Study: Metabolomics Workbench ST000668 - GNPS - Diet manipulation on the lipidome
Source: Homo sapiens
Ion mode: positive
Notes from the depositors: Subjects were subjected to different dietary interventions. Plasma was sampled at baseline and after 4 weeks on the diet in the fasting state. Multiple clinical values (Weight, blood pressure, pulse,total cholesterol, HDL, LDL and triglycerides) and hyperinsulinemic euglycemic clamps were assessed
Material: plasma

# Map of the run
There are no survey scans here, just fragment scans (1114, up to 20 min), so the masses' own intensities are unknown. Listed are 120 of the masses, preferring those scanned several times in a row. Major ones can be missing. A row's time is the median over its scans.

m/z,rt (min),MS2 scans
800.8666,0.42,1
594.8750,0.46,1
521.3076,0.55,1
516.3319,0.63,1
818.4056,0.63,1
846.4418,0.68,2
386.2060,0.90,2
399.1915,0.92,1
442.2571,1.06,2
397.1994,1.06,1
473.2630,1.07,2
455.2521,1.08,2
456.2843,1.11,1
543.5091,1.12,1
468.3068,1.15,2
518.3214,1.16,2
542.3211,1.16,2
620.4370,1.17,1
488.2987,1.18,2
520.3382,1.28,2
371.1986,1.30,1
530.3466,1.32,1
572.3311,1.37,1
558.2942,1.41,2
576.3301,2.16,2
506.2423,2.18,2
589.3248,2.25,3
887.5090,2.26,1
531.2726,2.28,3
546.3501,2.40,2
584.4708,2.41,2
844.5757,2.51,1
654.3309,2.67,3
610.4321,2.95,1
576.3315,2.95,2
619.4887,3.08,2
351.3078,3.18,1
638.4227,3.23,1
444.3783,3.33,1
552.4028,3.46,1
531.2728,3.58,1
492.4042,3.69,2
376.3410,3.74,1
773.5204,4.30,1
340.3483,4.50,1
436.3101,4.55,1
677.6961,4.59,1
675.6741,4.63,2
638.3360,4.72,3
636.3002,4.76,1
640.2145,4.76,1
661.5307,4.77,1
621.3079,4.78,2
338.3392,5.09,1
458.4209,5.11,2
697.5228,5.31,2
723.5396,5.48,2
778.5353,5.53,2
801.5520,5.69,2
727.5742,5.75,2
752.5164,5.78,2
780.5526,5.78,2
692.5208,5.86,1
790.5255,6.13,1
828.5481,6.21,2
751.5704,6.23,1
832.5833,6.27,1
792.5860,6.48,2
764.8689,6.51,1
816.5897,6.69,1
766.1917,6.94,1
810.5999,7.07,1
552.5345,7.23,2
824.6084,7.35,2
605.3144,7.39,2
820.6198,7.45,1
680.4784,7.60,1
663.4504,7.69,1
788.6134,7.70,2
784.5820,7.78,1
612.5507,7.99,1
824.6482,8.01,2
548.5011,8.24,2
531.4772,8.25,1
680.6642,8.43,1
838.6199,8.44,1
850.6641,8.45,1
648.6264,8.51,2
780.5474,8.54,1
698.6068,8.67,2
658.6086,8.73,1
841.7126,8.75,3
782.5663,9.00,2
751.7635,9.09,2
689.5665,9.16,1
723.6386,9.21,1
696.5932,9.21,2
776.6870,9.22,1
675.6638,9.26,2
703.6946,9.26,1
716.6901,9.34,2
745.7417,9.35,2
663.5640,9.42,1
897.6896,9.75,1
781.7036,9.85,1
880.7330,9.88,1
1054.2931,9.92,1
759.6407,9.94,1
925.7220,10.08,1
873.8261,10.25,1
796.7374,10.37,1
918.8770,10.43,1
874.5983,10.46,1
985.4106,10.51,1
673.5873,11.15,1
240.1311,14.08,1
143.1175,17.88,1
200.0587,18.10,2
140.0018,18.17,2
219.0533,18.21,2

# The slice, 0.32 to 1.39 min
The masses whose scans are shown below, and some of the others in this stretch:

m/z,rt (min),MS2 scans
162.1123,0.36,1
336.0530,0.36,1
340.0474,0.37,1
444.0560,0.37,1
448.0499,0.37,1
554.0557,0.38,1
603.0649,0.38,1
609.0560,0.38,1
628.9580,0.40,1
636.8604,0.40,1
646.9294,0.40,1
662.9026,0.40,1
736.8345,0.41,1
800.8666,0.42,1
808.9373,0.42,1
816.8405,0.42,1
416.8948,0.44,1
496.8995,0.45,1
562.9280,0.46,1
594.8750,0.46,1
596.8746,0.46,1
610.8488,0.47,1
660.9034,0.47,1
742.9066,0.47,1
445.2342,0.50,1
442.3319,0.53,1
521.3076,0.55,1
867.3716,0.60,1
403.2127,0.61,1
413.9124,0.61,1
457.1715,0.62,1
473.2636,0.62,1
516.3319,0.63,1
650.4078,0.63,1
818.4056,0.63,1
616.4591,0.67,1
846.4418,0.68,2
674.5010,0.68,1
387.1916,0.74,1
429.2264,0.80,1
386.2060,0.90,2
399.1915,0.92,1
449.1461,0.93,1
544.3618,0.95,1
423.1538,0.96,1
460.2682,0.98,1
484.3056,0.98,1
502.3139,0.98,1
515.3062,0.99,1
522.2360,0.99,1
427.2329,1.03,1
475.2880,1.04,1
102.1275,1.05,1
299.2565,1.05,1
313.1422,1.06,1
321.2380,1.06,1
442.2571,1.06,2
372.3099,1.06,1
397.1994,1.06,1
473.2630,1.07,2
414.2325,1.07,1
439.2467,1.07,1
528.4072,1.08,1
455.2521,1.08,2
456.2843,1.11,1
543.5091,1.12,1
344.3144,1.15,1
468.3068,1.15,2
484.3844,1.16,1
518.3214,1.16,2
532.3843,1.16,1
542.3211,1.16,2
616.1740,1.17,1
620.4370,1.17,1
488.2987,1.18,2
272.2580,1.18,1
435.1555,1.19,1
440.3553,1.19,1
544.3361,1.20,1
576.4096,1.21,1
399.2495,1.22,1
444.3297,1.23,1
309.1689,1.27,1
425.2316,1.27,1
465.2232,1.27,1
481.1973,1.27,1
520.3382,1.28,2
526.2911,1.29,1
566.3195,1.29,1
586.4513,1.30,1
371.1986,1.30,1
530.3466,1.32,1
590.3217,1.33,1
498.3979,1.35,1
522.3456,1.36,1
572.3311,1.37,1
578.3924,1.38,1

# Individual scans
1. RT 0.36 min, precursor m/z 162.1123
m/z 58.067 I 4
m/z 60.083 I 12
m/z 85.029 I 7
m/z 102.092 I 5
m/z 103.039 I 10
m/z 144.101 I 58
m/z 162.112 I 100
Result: Composition C7H16NO3+; not identified further.
Peaks: 85.029 C4H5O2+; 102.092 C5H12NO+ (C2H4O2 lost); 103.039 C4H7O3+ (C3H9N lost); 144.101 C7H14NO2+ (H2O lost); 162.112 C7H16NO3+ (precursor)

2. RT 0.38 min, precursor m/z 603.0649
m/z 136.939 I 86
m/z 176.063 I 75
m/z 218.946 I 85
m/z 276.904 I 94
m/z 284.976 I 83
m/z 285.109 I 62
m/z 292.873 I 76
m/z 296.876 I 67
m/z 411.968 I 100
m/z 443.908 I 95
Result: Reads as inorganic or metal-containing ion.

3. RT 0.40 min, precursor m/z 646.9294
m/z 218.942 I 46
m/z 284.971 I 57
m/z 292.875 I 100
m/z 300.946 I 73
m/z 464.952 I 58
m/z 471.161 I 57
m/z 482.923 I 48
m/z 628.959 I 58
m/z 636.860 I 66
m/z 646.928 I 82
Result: Reads as inorganic or metal-containing ion.

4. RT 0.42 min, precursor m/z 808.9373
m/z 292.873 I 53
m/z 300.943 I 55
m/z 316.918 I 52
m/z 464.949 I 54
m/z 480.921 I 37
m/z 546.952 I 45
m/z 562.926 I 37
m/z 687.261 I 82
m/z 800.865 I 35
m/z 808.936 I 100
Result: Likely salt cluster ion: C16H27O20PNa7K2+.

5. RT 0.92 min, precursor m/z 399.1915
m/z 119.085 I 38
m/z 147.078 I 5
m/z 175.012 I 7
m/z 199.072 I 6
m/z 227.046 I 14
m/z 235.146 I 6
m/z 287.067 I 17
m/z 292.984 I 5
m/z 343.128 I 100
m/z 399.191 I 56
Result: Tentative composition C22H27N2O5+. This scan alone may not settle the call.
Peaks: 119.085 C9H11+; 227.046 C12H7N2O3+ (C10H20O2 lost); 235.146 C18H19+ (C4H8N2O5 lost); 287.067 C14H11N2O5+ (C8H16 lost); 343.128 C18H19N2O5+ (C4H8 lost); 399.191 C22H27N2O5+ (precursor)
Chance of each structure for C22H26N2O5 [M+H]+: 0.15 CCc1ccc(Cn2cnc3cccc(C4OC(CO)C(O)C(O)C4O)c32)cc1; 0.85 something else

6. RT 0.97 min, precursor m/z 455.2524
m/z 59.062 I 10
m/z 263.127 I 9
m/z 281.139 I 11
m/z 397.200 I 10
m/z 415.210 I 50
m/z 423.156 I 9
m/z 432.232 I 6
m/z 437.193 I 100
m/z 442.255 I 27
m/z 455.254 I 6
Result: Tentative composition C26H35N2O5+. Another ion of the same compound would help confirm this. Much of the strong signal is not assigned to this ion.

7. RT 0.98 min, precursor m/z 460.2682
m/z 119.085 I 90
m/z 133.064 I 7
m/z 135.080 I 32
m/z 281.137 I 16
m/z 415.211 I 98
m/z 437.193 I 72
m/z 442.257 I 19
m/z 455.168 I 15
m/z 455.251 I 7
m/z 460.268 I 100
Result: Neutral losses: H2O to 442.257, C2H7N to 415.211. Small ions: 119.085 C9H11+. No confident formula. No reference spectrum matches.

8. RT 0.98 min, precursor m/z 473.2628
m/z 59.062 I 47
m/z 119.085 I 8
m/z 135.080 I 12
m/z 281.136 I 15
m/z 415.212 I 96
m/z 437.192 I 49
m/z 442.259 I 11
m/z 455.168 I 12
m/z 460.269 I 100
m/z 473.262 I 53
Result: Tentative composition C22H43NaO7P+. Another ion of the same compound would help confirm this. Much of the strong signal is not assigned to this ion.

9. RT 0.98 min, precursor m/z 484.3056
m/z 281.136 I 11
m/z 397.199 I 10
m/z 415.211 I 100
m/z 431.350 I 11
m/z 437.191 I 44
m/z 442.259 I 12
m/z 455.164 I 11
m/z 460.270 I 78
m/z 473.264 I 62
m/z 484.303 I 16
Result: Neutral losses: C3H6 to 442.259. No confident formula. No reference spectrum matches.

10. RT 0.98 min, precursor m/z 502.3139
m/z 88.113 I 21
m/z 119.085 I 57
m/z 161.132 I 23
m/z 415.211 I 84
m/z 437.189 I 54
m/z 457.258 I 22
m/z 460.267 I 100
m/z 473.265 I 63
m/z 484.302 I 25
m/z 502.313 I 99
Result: Tentative composition C29H44NO6+.
Peaks: 119.085 C9H11+; 161.132 C12H17+; 415.211 C24H31O6+ (C5H13N lost); 457.258 C27H37O6+ (C2H7N lost); 460.267 C26H38NO6+ (C3H6 lost); 484.302 C29H42NO5+ (H2O lost); 502.313 C29H44NO6+ (precursor)

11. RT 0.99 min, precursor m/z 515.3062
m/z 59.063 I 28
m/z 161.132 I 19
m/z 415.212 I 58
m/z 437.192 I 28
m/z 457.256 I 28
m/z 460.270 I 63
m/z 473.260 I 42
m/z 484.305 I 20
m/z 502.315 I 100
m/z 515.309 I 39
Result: Neutral losses: C3H6 to 473.260. Small ions: 161.132 C12H17+. No confident formula. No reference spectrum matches.

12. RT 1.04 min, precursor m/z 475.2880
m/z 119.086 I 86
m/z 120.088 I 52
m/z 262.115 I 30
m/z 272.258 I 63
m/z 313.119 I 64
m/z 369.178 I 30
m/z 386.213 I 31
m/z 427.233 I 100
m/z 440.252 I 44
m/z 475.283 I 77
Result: Neutral losses: H2O + NH3 to 440.252. Small ions: 119.086 C9H11+. No confident formula. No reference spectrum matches.

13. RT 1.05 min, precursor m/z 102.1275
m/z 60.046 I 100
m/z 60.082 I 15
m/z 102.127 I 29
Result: Composition C6H16N+; not identified further. Much of the strong signal is not assigned to this ion.

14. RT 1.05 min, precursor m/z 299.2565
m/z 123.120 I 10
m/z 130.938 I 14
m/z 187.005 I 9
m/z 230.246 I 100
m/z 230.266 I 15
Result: Tentative composition C18H35O3+. This scan alone may not settle the call. Much of the strong signal is not assigned to this ion.

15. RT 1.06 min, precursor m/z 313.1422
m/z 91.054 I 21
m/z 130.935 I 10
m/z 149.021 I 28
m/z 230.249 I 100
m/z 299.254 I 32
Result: Composition C19H21O4+; not identified further. This scan alone may not settle the call. Much of the strong signal is not assigned to this ion.

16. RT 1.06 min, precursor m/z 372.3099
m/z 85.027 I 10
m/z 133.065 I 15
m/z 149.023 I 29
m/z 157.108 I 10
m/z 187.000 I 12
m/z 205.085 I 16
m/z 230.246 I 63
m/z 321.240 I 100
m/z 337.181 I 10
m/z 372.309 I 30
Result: Tentative composition C21H42NO4+.

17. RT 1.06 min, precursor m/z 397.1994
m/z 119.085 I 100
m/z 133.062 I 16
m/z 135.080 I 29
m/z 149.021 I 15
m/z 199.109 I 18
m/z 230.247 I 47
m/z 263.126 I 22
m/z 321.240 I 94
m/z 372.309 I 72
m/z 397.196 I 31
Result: Composition C24H29O5+; not identified further. This scan alone may not settle the call. Much of the strong signal is not assigned to this ion.

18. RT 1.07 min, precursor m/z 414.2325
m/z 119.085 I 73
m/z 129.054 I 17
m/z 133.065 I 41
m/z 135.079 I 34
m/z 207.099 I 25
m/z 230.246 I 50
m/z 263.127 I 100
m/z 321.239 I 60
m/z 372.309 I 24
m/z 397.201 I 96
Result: Small ions: 119.085 C9H11+. No confident formula. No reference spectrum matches.

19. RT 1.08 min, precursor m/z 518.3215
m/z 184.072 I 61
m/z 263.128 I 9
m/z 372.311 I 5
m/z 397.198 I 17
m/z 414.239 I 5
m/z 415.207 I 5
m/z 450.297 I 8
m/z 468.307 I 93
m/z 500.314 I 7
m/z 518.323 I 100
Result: Level 3: LPC 18:3 | C26H48NO7P | [M+H]+.
Peaks: 184.072 C5H15NO4P+; 263.128 C15H19O4+; 372.311 C21H42NO4+ (C5H7O3P lost); 414.239 C21H37NO5P+ (C5H12O2 lost); 450.297 C22H45NO6P+ (C4H4O lost); 468.307 C22H47NO7P+ (C4H2 lost); 500.314 C26H47NO6P+ (H2O lost); 518.323 C26H49NO7P+ (precursor)

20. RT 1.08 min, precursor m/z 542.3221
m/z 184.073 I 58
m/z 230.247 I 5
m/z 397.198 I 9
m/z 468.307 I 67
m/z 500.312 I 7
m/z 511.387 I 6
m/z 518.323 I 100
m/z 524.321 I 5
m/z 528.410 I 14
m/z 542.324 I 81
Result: [M+H]+ of LPC 20:5, C28H48NO7P (rule-based lipid annotation).
Peaks: 184.073 C5H15NO4P+; 230.247 C14H32NO+; 500.312 C26H47NO6P+ (C2H2O lost); 542.324 C28H49NO7P+ (precursor)

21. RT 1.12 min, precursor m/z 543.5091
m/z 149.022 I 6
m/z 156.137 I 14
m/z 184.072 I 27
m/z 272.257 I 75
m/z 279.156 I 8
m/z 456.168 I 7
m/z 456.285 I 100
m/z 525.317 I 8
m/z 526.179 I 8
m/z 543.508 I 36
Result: Tentative composition C32H67N2O4+.

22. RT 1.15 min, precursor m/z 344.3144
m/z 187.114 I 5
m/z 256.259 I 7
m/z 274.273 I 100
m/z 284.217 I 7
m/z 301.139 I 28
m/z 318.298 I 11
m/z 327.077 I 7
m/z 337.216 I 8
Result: Tentative composition C20H42NO3+.
Peaks: 274.273 C16H36NO2+ (C4H6O lost); 318.298 C18H40NO3+ (C2H2 lost)

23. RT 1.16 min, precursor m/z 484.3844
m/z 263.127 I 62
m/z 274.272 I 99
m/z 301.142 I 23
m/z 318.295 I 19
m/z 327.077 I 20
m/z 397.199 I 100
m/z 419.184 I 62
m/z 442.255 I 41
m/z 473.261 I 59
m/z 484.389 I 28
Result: Tentative composition C24H54NO8+. This scan alone may not settle the call. Much of the strong signal is not assigned to this ion.

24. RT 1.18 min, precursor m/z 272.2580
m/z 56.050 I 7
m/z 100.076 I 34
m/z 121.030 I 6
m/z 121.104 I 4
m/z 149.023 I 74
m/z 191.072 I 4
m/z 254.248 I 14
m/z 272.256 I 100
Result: Tentative composition C16H34NO2+.

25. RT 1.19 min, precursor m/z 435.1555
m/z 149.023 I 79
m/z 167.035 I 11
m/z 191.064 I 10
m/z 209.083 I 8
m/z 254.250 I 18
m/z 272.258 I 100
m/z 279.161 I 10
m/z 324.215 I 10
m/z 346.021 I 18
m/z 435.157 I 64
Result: Tentative composition C22H28O7P+. May be an in-source fragment.

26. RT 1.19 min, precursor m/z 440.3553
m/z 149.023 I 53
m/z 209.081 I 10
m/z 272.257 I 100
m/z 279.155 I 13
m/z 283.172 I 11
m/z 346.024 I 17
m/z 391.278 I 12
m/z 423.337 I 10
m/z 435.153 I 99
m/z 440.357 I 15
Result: Tentative composition C22H50NO7+. This scan alone may not settle the call.

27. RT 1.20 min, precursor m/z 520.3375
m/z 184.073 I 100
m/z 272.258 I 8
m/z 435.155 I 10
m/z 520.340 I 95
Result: Tentatively the lipid LPC 18:2 (C26H50NO7P, [M+H]+).
Peaks: 184.073 C5H15NO4P+; 272.258 C16H34NO2+; 520.340 C26H51NO7P+ (precursor)

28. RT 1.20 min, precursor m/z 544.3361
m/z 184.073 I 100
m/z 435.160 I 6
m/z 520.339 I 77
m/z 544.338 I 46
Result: C28H51NO7P+; most likely C28H50NO7P as [M+H]+. No structure assigned.
Peaks: 184.073 C5H15NO4P+; 544.338 C28H51NO7P+ (precursor)

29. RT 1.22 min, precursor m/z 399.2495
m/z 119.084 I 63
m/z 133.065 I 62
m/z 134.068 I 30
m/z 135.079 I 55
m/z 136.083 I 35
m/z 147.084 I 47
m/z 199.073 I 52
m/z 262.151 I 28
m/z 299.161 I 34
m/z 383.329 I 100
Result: Tentative composition C18H40O7P+.

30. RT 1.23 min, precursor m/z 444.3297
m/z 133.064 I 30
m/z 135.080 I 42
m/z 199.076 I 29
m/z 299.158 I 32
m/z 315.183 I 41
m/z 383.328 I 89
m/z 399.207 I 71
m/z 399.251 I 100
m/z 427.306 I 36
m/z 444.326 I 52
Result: Small ions: 135.080 C9H11O+. No confident formula. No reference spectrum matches.

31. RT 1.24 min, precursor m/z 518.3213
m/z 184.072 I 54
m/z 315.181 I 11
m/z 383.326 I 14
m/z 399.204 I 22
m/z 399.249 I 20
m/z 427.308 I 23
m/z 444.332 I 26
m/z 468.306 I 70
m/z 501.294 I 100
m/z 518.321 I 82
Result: [M+H]+ of LPC 18:3, C26H48NO7P (rule-based lipid annotation).
Peaks: 184.072 C5H15NO4P+; 399.249 C18H40O7P+ (C8H9N lost); 468.306 C22H47NO7P+ (C4H2 lost); 501.294 C26H46O7P+ (NH3 lost); 518.321 C26H49NO7P+ (precursor)

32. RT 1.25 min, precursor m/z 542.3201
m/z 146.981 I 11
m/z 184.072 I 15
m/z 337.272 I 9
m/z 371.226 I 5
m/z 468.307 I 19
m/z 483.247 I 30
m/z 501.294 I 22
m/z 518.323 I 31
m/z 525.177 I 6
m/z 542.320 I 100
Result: C26H50NNaO7P+; most likely C26H50NO7P as [M+Na]+. No structure assigned. Likely class: Glycerophospholipids.
Peaks: 146.981 C2H5NaO4P+; 468.307 C22H47NO7P+ (C4H3Na lost); 483.247 C23H41NaO7P+ (C3H9N lost); 542.320 C26H50NNaO7P+ (precursor)

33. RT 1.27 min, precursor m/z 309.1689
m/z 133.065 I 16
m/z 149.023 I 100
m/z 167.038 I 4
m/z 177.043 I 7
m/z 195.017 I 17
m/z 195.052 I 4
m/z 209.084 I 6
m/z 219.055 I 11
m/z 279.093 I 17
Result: C17H25O5+; most likely C17H24O5 as [M+H]+. No structure assigned.
Peaks: 133.065 C9H9O+ (C8H16O4 lost); 149.023 C8H5O3+ (C9H20O2 lost)

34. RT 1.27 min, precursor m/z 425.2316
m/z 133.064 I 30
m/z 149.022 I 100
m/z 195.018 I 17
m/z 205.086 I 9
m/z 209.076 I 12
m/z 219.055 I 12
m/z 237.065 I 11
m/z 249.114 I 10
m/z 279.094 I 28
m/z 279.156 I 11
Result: Tentative composition C26H33O5+.
Peaks: 133.064 C9H9O+; 149.022 C8H5O3+; 205.086 C12H13O3+

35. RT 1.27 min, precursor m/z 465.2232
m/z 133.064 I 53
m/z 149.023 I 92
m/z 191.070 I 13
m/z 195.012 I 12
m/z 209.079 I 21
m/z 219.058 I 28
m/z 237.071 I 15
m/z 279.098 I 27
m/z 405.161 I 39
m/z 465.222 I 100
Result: Tentative composition C26H34NaO6+. This scan alone may not settle the call.
Peaks: 133.064 C9H9O+; 149.023 C8H5O3+; 191.070 C11H11O3+; 209.079 C9H14NaO4+; 279.098 C16H16NaO3+ (C10H18O3 lost); 465.222 C26H34NaO6+ (precursor)

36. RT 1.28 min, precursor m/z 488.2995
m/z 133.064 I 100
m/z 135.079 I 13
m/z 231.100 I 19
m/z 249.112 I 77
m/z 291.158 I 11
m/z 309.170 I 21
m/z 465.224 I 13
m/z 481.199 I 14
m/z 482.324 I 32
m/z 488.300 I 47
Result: Tentative composition C28H42NO6+.
Peaks: 133.064 C9H9O+; 231.100 C14H15O3+; 249.112 C14H17O4+; 291.158 C17H23O4+ (C11H19NO2 lost); 309.170 C17H25O5+ (C11H17NO lost); 488.300 C28H42NO6+ (precursor)

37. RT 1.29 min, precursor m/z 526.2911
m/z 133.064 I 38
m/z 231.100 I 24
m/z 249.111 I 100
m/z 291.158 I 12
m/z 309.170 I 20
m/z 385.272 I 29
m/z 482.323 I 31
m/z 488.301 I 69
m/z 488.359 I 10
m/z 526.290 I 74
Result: Neutral losses: C2H8NO4P to 385.272. No confident formula. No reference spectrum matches.

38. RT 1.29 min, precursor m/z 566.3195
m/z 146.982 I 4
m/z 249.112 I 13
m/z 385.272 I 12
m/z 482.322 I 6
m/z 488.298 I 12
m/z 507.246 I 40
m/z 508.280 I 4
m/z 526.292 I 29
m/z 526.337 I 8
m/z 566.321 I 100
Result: C28H50NNaO7P+; most likely C28H50NO7P as [M+Na]+. No structure assigned.
Peaks: 146.982 C2H5NaO4P+; 249.112 C14H17O4+; 507.246 C25H41NaO7P+ (C3H9N lost); 566.321 C28H50NNaO7P+ (precursor)

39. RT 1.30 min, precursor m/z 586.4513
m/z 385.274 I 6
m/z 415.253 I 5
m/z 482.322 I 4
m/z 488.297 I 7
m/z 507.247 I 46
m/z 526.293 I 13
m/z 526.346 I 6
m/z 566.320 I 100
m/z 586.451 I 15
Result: Tentative composition C29H64NO10+. This scan alone may not settle the call. Much of the strong signal is not assigned to this ion.

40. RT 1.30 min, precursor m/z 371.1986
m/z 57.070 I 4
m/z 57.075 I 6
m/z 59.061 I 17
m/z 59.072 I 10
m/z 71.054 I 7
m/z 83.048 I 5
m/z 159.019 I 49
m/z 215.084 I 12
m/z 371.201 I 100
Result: Small ions: 59.061 C2H7N2+, 57.070 C4H9+. Ranked ion formulas (unconfirmed): C18H31N2O4S+, score 0.29. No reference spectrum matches.

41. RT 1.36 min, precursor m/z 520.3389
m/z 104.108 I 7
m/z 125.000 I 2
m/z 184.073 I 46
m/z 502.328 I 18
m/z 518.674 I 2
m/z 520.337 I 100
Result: [M+H]+ of LPC 18:2, C26H50NO7P (rule-based lipid annotation).
Peaks: 125.000 C2H6O4P+; 184.073 C5H15NO4P+; 502.328 C26H49NO6P+ (H2O lost); 520.337 C26H51NO7P+ (precursor)

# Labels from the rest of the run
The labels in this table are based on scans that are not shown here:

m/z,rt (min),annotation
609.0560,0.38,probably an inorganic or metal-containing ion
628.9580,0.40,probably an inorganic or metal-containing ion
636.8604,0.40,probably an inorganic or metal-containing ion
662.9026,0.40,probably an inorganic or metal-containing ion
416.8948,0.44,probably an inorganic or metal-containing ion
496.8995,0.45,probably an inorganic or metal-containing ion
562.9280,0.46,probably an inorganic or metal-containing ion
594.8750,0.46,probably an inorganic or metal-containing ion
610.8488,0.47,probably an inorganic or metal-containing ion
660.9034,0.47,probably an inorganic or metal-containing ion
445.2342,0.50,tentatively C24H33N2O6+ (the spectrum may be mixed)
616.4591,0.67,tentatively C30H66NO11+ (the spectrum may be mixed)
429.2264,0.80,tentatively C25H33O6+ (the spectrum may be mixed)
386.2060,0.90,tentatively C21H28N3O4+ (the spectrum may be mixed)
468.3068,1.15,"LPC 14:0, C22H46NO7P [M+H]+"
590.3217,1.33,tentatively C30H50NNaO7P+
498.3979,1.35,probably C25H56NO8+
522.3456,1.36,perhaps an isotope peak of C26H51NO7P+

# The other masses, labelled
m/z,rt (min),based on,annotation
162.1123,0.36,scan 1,C7H16NO3+
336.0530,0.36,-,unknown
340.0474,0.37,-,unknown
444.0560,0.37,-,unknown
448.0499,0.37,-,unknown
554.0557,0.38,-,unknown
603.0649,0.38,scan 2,probably an inorganic or metal-containing ion
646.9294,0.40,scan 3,probably an inorganic or metal-containing ion
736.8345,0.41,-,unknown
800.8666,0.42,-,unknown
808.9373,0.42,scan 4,probably a salt cluster ion
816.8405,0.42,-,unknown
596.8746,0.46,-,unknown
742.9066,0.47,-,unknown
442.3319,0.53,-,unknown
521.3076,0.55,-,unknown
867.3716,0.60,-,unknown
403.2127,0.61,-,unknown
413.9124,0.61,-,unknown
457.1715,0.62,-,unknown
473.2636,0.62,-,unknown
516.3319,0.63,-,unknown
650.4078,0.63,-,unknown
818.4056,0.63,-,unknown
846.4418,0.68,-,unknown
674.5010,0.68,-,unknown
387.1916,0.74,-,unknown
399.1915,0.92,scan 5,tentatively C22H27N2O5+
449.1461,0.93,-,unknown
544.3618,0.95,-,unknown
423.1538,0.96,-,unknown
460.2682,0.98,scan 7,unknown
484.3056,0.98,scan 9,unknown
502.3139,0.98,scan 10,tentatively C29H44NO6+
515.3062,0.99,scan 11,unknown
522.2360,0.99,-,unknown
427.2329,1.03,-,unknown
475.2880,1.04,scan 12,unknown
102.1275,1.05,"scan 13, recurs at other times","probably C6H16N+ (the spectrum may be mixed) (perhaps background, or a peak's tail)"
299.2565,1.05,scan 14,tentatively C18H35O3+ (the spectrum may be mixed)
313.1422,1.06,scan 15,probably C19H21O4+ (the spectrum may be mixed)
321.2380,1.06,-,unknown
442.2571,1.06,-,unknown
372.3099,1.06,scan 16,tentatively C21H42NO4+
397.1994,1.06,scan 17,probably C24H29O5+ (the spectrum may be mixed)
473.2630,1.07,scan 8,tentatively C22H43NaO7P+ (the spectrum may be mixed)
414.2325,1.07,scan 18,unknown
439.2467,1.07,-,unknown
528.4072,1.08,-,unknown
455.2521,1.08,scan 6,tentatively C26H35N2O5+ (the spectrum may be mixed)
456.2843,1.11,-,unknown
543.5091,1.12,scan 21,tentatively C32H67N2O4+
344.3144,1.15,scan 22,tentatively C20H42NO3+
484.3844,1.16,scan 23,tentatively C24H54NO8+ (the spectrum may be mixed)
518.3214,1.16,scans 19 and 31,"LPC 18:3, C26H48NO7P [M+H]+"
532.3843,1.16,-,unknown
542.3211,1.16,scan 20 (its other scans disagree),"LPC 20:5, C28H48NO7P [M+H]+"
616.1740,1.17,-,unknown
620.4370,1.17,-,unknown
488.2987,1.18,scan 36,tentatively C28H42NO6+
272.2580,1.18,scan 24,tentatively C16H34NO2+
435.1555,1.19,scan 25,tentatively C22H28O7P+
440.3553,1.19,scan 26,tentatively C22H50NO7+
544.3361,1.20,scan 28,probably C28H50NO7P [M+H]+
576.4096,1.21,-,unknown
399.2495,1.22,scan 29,tentatively C18H40O7P+
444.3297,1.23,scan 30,unknown
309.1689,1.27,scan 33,probably C17H24O5 [M+H]+
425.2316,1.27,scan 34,tentatively C26H33O5+
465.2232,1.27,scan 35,tentatively C26H34NaO6+
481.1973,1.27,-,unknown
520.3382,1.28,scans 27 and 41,"LPC 18:2, C26H50NO7P [M+H]+"
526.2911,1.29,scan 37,unknown
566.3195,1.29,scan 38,probably C28H50NO7P [M+Na]+
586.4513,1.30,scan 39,tentatively C29H64NO10+ (the spectrum may be mixed)
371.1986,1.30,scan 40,unknown
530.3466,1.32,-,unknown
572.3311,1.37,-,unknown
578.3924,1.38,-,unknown